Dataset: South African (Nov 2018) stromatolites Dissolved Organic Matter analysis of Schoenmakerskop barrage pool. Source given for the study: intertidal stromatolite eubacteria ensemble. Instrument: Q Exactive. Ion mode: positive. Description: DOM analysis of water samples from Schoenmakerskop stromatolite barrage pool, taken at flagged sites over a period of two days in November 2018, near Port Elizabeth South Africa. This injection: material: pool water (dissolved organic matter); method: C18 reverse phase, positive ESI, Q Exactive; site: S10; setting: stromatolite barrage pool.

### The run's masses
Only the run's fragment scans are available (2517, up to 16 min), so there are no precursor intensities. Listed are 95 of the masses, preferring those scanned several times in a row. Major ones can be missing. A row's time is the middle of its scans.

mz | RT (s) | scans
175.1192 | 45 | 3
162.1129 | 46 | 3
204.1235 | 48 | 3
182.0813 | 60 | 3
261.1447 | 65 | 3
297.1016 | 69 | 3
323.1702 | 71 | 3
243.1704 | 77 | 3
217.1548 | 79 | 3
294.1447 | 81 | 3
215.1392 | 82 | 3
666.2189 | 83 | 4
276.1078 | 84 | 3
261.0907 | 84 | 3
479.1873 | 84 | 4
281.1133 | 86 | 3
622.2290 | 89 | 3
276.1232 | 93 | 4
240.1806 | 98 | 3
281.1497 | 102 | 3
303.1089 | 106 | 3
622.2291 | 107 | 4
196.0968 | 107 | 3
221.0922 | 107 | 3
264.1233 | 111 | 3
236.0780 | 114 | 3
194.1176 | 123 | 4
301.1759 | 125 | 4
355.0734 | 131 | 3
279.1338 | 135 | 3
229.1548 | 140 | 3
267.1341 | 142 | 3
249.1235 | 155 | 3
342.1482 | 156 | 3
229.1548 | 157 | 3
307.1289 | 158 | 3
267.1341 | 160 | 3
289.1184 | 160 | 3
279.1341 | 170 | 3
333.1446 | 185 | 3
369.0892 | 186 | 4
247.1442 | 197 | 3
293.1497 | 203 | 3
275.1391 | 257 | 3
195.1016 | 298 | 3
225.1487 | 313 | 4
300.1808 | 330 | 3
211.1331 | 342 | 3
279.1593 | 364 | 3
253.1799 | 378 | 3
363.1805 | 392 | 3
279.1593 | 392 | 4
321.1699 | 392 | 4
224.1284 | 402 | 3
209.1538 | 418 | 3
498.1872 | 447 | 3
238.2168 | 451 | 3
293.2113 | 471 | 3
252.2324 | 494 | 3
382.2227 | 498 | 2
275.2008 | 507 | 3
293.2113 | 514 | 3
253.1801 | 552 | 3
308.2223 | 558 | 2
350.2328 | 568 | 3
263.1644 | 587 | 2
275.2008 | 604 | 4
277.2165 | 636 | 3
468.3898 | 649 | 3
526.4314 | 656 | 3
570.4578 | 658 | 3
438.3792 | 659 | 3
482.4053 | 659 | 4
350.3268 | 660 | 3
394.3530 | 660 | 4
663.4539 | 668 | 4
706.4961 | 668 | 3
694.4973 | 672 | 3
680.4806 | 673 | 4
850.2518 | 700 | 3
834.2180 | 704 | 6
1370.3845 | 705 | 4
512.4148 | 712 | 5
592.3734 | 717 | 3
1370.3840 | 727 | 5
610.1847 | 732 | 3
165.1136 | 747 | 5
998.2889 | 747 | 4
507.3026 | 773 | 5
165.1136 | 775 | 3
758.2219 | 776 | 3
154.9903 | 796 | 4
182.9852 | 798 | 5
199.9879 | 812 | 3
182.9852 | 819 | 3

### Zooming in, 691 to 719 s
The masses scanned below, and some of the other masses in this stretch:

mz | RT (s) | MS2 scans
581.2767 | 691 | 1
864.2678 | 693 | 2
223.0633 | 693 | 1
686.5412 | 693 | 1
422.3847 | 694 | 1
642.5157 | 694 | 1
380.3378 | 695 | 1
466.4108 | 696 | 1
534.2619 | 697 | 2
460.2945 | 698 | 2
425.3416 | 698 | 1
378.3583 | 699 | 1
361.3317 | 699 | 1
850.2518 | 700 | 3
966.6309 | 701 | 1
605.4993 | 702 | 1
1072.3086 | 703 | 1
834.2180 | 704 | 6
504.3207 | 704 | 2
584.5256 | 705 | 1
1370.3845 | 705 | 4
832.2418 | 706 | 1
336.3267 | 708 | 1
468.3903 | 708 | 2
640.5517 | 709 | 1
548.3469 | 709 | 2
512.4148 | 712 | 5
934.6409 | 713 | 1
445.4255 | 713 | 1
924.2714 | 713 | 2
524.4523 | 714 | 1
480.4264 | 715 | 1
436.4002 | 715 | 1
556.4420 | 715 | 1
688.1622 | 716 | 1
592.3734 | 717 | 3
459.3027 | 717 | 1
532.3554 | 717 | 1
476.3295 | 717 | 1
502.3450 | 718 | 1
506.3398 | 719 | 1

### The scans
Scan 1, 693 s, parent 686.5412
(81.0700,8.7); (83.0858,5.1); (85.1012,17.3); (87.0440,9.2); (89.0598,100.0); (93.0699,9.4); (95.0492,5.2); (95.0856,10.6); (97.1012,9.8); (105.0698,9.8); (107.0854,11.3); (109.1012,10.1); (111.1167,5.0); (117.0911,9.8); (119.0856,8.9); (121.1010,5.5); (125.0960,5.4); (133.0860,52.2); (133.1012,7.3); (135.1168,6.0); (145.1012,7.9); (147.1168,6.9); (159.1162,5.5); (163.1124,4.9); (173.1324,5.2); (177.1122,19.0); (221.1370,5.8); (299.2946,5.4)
C35H76NO11+; most likely C35H72O11 as [M+NH4]+. No structure assigned.
Peak formulas, by exact mass: 299.2946 C19H39O2+ | 177.1122 C8H17O4+ | 173.1324 C13H17+ | 163.1124 C11H15O+ | 159.1162 C12H15+ | 147.1168 C11H15+ | 145.1012 C11H13+ | 135.1168 C10H15+ | 133.1012 C10H13+ | 133.0860 C6H13O3+ | 125.0960 C8H13O+ | 119.0856 C9H11+ | 117.0911 C6H13O2+ | 111.1167 C8H15+ | 109.1012 C8H13+ | 107.0854 C8H11+ | 105.0698 C8H9+ | 97.1012 C7H13+ | 95.0856 C7H11+ | 95.0492 C6H7O+ | 93.0699 C7H9+ | 89.0598 C4H9O2+ | 87.0440 C4H7O2+ | 85.1012 C6H13+ | 83.0858 C6H11+ | 81.0700 C6H9+
Ranked candidates for C35H72O11 [M+NH4]+: CCCCCCCCCCCCCCCOCCOCCOCCOCCOCCOCCOCCOCCOCCOCCO, p=29% | none of these, p=71%

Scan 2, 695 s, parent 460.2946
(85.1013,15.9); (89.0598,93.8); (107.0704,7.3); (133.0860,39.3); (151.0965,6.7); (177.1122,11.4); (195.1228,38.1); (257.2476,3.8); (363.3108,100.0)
[M+NH4]+ of C20H42O8S; probably CCCCCCCCCCCCOCCOCCOCCOCCOS(=O)(=O)O or a near isomer. Likely class: Organic sulfuric acids and derivatives.
Peak formulas, by exact mass: 363.3108 C20H43O5+ (loss of H3NO3S) | 195.1228 C8H19O5+ | 177.1122 C8H17O4+ | 151.0965 C6H15O4+ | 133.0860 C6H13O3+ | 107.0704 C4H11O3+ | 89.0598 C4H9O2+ | 85.1013 C6H13+

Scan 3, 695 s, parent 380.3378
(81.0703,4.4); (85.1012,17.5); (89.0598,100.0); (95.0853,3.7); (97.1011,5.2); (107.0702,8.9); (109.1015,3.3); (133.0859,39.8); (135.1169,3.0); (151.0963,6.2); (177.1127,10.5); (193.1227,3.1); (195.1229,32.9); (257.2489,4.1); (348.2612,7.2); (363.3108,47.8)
[M+NH4]+ of C20H42O5; probably 3,6,9,12-Tetraoxatetracosan-1-ol, CCCCCCCCCCCCOCCOCCOCCOCCO or a near isomer. Likely class: Organooxygen compounds.
Peak formulas, by exact mass: 363.3108 C20H43O5+ (loss of NH3) | 195.1229 C8H19O5+ | 151.0963 C6H15O4+ | 107.0702 C4H11O3+ | 97.1011 C7H13+ | 85.1012 C6H13+ | 81.0703 C6H9+

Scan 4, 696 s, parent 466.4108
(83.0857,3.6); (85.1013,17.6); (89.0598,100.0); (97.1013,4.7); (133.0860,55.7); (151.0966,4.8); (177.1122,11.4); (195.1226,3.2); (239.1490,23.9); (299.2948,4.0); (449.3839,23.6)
Tentatively CCCCCCCCCCCCCCCOCCOCCOCCOCCOCCO or a related isomer (C25H52O6, [M+NH4]+). Likely class: Organooxygen compounds.
Peak formulas, by exact mass: 449.3839 C25H53O6+ (loss of NH3) | 239.1490 C10H23O6+ | 151.0966 C6H15O4+ | 97.1013 C7H13+ | 85.1013 C6H13+

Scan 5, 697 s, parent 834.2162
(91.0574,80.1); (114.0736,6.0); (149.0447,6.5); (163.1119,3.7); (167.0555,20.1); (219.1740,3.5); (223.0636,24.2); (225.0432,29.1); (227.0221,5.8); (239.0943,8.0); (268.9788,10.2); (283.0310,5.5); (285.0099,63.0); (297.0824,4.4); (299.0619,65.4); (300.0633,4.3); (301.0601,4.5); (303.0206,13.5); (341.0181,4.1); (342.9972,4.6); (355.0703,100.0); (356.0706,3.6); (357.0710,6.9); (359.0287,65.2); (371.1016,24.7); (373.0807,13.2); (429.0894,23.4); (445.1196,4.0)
Likely siloxane background ion.

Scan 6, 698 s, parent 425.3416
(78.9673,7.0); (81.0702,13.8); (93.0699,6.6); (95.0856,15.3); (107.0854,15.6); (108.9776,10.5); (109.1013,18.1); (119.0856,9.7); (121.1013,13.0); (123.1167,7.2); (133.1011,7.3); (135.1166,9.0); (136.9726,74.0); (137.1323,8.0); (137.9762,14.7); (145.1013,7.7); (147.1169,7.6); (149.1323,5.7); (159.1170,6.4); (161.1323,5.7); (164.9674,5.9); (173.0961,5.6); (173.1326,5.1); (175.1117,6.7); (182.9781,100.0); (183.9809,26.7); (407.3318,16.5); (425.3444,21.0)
Ion formula probably C29H45O2+. Much of the strong signal is not assigned to this ion.

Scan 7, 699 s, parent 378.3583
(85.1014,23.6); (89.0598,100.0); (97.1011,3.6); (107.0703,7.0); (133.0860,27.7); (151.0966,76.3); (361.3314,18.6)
Tentatively 2-[2-(2-pentadecoxyethoxy)ethoxy]ethanol, CCCCCCCCCCCCCCCOCCOCCOCCO or a related isomer (C21H44O4, [M+NH4]+). Likely class: Organooxygen compounds.
Peak formulas, by exact mass: 361.3314 C21H45O4+ (loss of NH3) | 151.0966 C6H15O4+ | 107.0703 C4H11O3+ | 85.1014 C6H13+

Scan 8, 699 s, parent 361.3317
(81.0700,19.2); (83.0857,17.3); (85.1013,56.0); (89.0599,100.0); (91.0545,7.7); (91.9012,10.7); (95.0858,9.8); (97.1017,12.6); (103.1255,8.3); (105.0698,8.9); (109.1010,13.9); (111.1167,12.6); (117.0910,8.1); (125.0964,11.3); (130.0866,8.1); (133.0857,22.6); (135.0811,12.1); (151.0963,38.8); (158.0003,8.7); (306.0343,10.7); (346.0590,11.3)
Appears at about the same time as scan 7, and together they fit one molecule, C21H44O4, as [M+NH4]+ there and [M+H]+ here. Tentatively 2-[2-(2-pentadecoxyethoxy)ethoxy]ethanol, CCCCCCCCCCCCCCCOCCOCCOCCO or a related isomer (C21H44O4, [M+H]+). Likely class: Organooxygen compounds.
Peak formulas, by exact mass: 151.0963 C6H15O4+ | 125.0964 C8H13O+ | 117.0910 C6H13O2+ | 111.1167 C8H15+ | 109.1010 C8H13+ | 105.0698 C8H9+ | 97.1017 C7H13+ | 95.0858 C7H11+ | 91.0545 C7H7+ | 85.1013 C6H13+ | 83.0857 C6H11+ | 81.0700 C6H9+

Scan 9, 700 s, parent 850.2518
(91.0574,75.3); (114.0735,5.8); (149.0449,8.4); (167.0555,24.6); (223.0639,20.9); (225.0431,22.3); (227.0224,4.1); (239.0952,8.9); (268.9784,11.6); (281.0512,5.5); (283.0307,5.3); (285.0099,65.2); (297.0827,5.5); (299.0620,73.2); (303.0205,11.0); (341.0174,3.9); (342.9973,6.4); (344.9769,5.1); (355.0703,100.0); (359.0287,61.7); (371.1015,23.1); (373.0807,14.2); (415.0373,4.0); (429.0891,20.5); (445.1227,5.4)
Likely siloxane background ion.

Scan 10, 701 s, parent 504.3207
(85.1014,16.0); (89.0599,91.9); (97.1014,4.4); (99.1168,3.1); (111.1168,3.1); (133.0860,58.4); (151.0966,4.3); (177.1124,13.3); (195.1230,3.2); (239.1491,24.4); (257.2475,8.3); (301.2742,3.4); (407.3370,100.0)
[M+NH4]+ of C22H46O9S; probably C12-alkyl-5-ethoxy-sulfate, CCCCCCCCCCCCOCCOCCOCCOCCOCCOS(=O)(=O)O or a near isomer. Likely class: Organic sulfuric acids and derivatives.
Peak formulas, by exact mass: 407.3370 C22H47O6+ (loss of H3NO3S) | 257.2475 C16H33O2+ | 239.1491 C10H23O6+ | 177.1124 C8H17O4+ | 151.0966 C6H15O4+ | 133.0860 C6H13O3+ | 97.1014 C7H13+ | 89.0599 C4H9O2+ | 85.1014 C6H13+

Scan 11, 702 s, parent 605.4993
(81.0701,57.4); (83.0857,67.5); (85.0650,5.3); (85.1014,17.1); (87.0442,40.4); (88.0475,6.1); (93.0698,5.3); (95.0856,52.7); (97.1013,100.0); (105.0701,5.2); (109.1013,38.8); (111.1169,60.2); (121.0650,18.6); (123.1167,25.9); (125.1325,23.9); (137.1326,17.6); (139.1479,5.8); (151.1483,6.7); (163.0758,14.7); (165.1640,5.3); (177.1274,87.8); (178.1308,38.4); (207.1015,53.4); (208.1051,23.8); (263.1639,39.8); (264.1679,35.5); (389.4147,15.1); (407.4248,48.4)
Tentatively CC(O)CCCCCCCCCCCCCCCCCCCCCCCC(O)CCOC1OC(CO)C(O)C(O)C1O or a related isomer (C34H68O8, [M+H]+).
Peak formulas, by exact mass: 407.4248 C28H55O+ | 263.1639 C16H23O3+ | 207.1015 C12H15O3+ | 177.1274 C12H17O+ | 165.1640 C12H21+ | 163.0758 C10H11O2+ | 151.1483 C11H19+ | 139.1479 C10H19+ | 137.1326 C10H17+ | 125.1325 C9H17+ | 123.1167 C9H15+ | 121.0650 C8H9O+ | 111.1169 C8H15+ | 109.1013 C8H13+ | 105.0701 C8H9+ | 97.1013 C7H13+ | 95.0856 C7H11+ | 93.0698 C7H9+ | 87.0442 C4H7O2+ | 85.1014 C6H13+ | 85.0650 C5H9O+ | 83.0857 C6H11+ | 81.0701 C6H9+
Ranked candidates for C34H68O8 [M+H]+: CC(O)CCCCCCCCCCCCCCCCCCCCCCCC(O)CCOC1OC(CO)C(O)C(O)C1O, p=20% | none of these, p=80%

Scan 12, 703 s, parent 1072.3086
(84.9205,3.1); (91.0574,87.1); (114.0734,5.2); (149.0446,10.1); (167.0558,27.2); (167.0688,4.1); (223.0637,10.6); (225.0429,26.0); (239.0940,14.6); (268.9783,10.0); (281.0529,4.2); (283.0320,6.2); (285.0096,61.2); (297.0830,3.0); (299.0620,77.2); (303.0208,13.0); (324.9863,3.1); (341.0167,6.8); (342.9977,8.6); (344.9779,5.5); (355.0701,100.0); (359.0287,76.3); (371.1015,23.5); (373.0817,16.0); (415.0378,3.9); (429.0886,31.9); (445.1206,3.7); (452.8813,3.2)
Likely siloxane background ion.

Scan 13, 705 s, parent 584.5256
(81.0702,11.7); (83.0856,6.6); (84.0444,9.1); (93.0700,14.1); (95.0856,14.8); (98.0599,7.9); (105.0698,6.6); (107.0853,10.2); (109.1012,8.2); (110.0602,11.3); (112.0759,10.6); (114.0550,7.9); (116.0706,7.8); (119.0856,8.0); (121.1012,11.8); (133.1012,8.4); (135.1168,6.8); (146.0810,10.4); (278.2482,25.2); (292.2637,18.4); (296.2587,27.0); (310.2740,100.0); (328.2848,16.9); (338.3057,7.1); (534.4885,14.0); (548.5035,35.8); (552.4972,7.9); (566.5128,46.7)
Probably Cer 35:1;O4, C35H69NO5, as [M+H]+.
Peak formulas, by exact mass: 566.5128 C35H68NO4+ (loss of H2O) | 552.4972 C34H66NO4+ (loss of CH4O) | 548.5035 C35H66NO3+ (loss of 2 H2O) | 534.4885 C34H64NO3+ | 338.3057 C21H40NO2+ | 328.2848 C19H38NO3+ | 310.2740 C19H36NO2+ | 296.2587 C18H34NO2+ | 292.2637 C19H34NO+ | 278.2482 C18H32NO+ | 146.0810 C6H12NO3+ | 135.1168 C10H15+ | 133.1012 C10H13+ | 119.0856 C9H11+ | 116.0706 C5H10NO2+ | 114.0550 C5H8NO2+ | 112.0759 C6H10NO+ | 110.0602 C6H8NO+ | 109.1012 C8H13+ | 107.0853 C8H11+ | 105.0698 C8H9+ | 98.0599 C5H8NO+ | 95.0856 C7H11+ | 93.0700 C7H9+ | 84.0444 C4H6NO+ | 83.0856 C6H11+ | 81.0702 C6H9+

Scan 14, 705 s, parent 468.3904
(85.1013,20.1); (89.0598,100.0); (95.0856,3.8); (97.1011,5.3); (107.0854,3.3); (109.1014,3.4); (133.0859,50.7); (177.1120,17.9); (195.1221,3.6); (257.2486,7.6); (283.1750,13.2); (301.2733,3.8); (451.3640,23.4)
C24H54NO7+; most likely C24H50O7 as [M+NH4]+. No structure assigned. Likely class: Organooxygen compounds.
Peak formulas, by exact mass: 451.3640 C24H51O7+ (loss of NH3) | 283.1750 C12H27O7+ | 97.1011 C7H13+ | 85.1013 C6H13+
Ranked candidates for C24H50O7 [M+NH4]+: Hexaethylene glycol monododecyl ether, CCCCCCCCCCCCOCCOCCOCCOCCOCCOCCO, p=20% | CCCCCCCCCCC(C)OCCOCCOCCOCCOCCOCCO (in silico), p=5% | none of these, p=75%

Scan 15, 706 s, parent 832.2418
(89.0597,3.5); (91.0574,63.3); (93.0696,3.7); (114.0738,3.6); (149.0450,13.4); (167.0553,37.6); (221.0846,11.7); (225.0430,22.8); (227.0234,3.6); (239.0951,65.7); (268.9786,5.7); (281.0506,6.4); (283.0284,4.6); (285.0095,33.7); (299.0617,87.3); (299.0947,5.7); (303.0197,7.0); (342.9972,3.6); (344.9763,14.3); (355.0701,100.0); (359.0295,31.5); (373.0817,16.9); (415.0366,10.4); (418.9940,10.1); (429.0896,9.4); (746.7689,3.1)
Likely siloxane background ion.

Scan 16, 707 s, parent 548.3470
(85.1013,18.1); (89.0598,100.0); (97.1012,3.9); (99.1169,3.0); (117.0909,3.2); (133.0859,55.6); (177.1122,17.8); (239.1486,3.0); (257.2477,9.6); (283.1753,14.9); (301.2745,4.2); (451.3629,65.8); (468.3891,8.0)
Tentatively CCCCCCCCCCCCOCCOCCOCCOCCOCCOCCOS(=O)(=O)O or a related isomer (C24H50O10S, [M+NH4]+). Likely class: Organic sulfuric acids and derivatives.
Peak formulas, by exact mass: 451.3629 C24H51O7+ (loss of H3NO3S) | 301.2745 C18H37O3+ | 283.1753 C12H27O7+ | 257.2477 C16H33O2+ | 177.1122 C8H17O4+ | 133.0859 C6H13O3+ | 89.0598 C4H9O2+ | 85.1013 C6H13+

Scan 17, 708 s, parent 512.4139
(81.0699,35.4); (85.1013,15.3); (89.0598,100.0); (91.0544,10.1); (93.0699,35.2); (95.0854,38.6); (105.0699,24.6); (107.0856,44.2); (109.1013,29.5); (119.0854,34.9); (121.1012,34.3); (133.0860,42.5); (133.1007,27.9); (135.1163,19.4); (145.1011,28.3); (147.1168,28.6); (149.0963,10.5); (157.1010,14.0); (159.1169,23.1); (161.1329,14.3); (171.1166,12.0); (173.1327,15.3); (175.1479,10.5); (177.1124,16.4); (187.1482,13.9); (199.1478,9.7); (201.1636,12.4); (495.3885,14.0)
Ion formula probably C26H58NO8+. A better scan would help confirm this.
Peak formulas, by exact mass: 495.3885 C26H55O8+ (loss of NH3) | 201.1636 C15H21+ | 199.1478 C15H19+ | 187.1482 C14H19+ | 177.1124 C8H17O4+ | 175.1479 C13H19+ | 173.1327 C13H17+ | 171.1166 C13H15+ | 161.1329 C12H17+ | 159.1169 C12H15+ | 157.1010 C12H13+ | 149.0963 C10H13O+ | 147.1168 C11H15+ | 145.1011 C11H13+ | 135.1163 C10H15+ | 133.1007 C10H13+ | 133.0860 C6H13O3+ | 119.0854 C9H11+ | 109.1013 C8H13+ | 107.0856 C8H11+ | 105.0699 C8H9+ | 95.0854 C7H11+ | 93.0699 C7H9+ | 91.0544 C7H7+ | 89.0598 C4H9O2+ | 85.1013 C6H13+ | 81.0699 C6H9+
Ranked candidates for C26H54O8 [M+NH4]+: Dodecylheptaglycol, CCCCCCCCCCCCOCCOCCOCCOCCOCCOCCOCCO, p=43% | none of these, p=57%

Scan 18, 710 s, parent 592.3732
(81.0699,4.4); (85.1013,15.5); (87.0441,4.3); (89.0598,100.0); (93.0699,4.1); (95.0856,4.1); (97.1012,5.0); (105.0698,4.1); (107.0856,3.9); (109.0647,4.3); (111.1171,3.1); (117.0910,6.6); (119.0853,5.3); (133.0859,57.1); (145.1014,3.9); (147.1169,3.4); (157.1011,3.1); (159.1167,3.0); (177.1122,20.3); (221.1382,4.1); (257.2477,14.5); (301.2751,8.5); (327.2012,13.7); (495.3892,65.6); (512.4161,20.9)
Tentatively CCCCCCCCCCCCOCCOCCOCCOCCOCCOCCOCCOS(=O)(=O)O or a related isomer (C26H54O11S, [M+NH4]+). Likely class: Organic sulfuric acids and derivatives.
Peak formulas, by exact mass: 495.3892 C26H55O8+ (loss of H3NO3S) | 327.2012 C14H31O8+ | 257.2477 C16H33O2+ | 221.1382 C10H21O5+ | 177.1122 C8H17O4+ | 133.0859 C6H13O3+ | 119.0853 C9H11+ | 117.0910 C6H13O2+ | 109.0647 C7H9O+ | 105.0698 C8H9+ | 97.1012 C7H13+ | 95.0856 C7H11+ | 93.0699 C7H9+ | 89.0598 C4H9O2+ | 87.0441 C4H7O2+ | 85.1013 C6H13+ | 81.0699 C6H9+

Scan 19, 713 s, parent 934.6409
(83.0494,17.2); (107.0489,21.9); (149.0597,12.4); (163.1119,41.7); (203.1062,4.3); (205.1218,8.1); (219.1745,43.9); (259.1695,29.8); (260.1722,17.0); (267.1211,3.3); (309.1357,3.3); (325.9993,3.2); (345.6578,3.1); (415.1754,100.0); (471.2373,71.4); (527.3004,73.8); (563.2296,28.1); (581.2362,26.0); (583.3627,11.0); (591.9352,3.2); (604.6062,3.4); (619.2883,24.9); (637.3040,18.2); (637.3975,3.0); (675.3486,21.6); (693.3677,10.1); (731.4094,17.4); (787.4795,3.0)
Likely CC(C)(C)c1cc(CCC(=O)OCC(CO)(COC(=O)CCc2cc(C(C)(C)C)c(O)c(C(C)(C)C)c2)COC(=O)CCc2cc(C(C)(C)C)c(O)c(C(C)(C)C)c2)cc(C(C)(C)C)c1O (C56H84O10, [M+NH4]+).
Peak formulas, by exact mass: 583.3627 C35H51O7+ | 581.2362 C32H37O10+ | 527.3004 C31H43O7+ | 471.2373 C27H35O7+ | 415.1754 C23H27O7+ | 259.1695 C17H23O2+ | 219.1745 C15H23O+ (piece *Cc1cc(C(C)(C)C)c(O)c(C(C)(C)C)c1) | 205.1218 C13H17O2+ | 203.1062 C13H15O2+ | 163.1119 C11H15O+ | 149.0597 C9H9O2+ | 107.0489 C7H7O+ hydroxybenzyl | 83.0494 C5H7O+
Ranked candidates for C56H84O10 [M+NH4]+: CC(C)(C)c1cc(CCC(=O)OCC(CO)(COC(=O)CCc2cc(C(C)(C)C)c(O)c(C(C)(C)C)c2)COC(=O)CCc2cc(C(C)(C)C)c(O)c(C(C)(C)C)c2)cc(C(C)(C)C)c1O, p=73% | none of these, p=27%

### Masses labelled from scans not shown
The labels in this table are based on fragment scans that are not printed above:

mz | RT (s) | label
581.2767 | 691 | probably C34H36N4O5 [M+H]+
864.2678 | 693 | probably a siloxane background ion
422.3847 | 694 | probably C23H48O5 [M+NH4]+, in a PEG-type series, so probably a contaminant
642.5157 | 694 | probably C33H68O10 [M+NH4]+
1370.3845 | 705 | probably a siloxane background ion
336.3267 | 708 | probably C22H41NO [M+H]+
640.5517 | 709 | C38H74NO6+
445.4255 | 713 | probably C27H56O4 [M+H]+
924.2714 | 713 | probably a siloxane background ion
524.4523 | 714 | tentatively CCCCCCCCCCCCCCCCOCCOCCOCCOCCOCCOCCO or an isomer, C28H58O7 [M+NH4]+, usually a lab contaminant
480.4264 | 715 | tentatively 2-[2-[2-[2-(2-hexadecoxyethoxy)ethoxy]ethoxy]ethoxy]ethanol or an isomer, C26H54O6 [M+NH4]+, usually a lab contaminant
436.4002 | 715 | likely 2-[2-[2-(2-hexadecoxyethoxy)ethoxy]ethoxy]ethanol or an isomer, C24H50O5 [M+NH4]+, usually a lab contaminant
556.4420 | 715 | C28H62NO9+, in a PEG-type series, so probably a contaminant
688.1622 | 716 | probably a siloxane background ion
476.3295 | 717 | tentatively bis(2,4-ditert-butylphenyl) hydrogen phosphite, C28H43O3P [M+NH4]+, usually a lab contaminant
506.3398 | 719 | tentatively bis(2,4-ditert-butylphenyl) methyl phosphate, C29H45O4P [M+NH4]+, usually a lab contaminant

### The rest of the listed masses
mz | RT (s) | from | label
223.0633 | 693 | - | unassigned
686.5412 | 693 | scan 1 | probably C35H72O11 [M+NH4]+
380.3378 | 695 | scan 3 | likely 3,6,9,12-Tetraoxatetracosan-1-ol or an isomer, C20H42O5 [M+NH4]+, usually a lab contaminant
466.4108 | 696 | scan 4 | tentatively CCCCCCCCCCCCCCCOCCOCCOCCOCCOCCO or an isomer, C25H52O6 [M+NH4]+, usually a lab contaminant
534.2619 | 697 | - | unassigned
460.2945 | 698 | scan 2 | likely CCCCCCCCCCCCOCCOCCOCCOCCOS(=O)(=O)O or an isomer, C20H42O8S [M+NH4]+, usually a lab contaminant
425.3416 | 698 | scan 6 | tentatively C29H45O2+ (the spectrum may be mixed)
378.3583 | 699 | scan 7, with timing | probably [M+NH4]+ of the molecule that gives 361.3317 (tentatively 2-[2-(2-pentadecoxyethoxy)ethoxy]ethanol or an isomer), usually a lab contaminant
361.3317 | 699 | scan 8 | tentatively 2-[2-(2-pentadecoxyethoxy)ethoxy]ethanol or an isomer, C21H44O4 [M+H]+, usually a lab contaminant
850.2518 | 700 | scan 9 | probably a siloxane background ion
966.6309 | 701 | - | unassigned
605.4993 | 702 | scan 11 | tentatively CC(O)CCCCCCCCCCCCCCCCCCCCCCCC(O)CCOC1OC(CO)C(O)C(O)C1O or an isomer, C34H68O8 [M+H]+
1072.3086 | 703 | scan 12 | probably a siloxane background ion
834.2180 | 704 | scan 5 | probably a siloxane background ion
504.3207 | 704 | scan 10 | likely C12-alkyl-5-ethoxy-sulfate or an isomer, C22H46O9S [M+NH4]+, usually a lab contaminant
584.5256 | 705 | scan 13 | likely Cer 35:1;O4, C35H69NO5 [M+H]+
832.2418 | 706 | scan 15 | probably a siloxane background ion
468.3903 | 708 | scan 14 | probably C24H50O7 [M+NH4]+, in a PEG-type series, so probably a contaminant
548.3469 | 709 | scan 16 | tentatively CCCCCCCCCCCCOCCOCCOCCOCCOCCOCCOS(=O)(=O)O or an isomer, C24H50O10S [M+NH4]+, usually a lab contaminant
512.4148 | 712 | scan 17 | tentatively C26H58NO8+, in a PEG-type series, so probably a contaminant
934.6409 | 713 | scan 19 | likely CC(C)(C)c1cc(CCC(=O)OCC(CO)(COC(=O)CCc2cc(C(C)(C)C)c(O)c(C(C)(C)C)c2)COC(=O)CCc2cc(C(C)(C)C)c(O)c(C(C)(C)C)c2)cc(C(C)(C)C)c1O, C56H84O10 [M+NH4]+, usually a lab contaminant
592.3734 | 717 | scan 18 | tentatively CCCCCCCCCCCCOCCOCCOCCOCCOCCOCCOCCOS(=O)(=O)O or an isomer, C26H54O11S [M+NH4]+, usually a lab contaminant
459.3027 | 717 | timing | probably [M+H]+ of the molecule that gives 476.3295 (C28H43O3P), usually a lab contaminant
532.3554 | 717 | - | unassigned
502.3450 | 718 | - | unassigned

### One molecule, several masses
- At 699 s, 2 masses probably come from one molecule, tentatively 2-[2-(2-pentadecoxyethoxy)ethoxy]ethanol or an isomer (C21H44O4), usually a lab contaminant: 361.3317 [M+H]+ and 378.3583 [M+NH4]+.
- At 717 s, 2 masses probably come from one molecule, tentatively bis(2,4-ditert-butylphenyl) hydrogen phosphite (C28H43O3P), usually a lab contaminant: 476.3295 [M+NH4]+ and 459.3027 [M+H]+.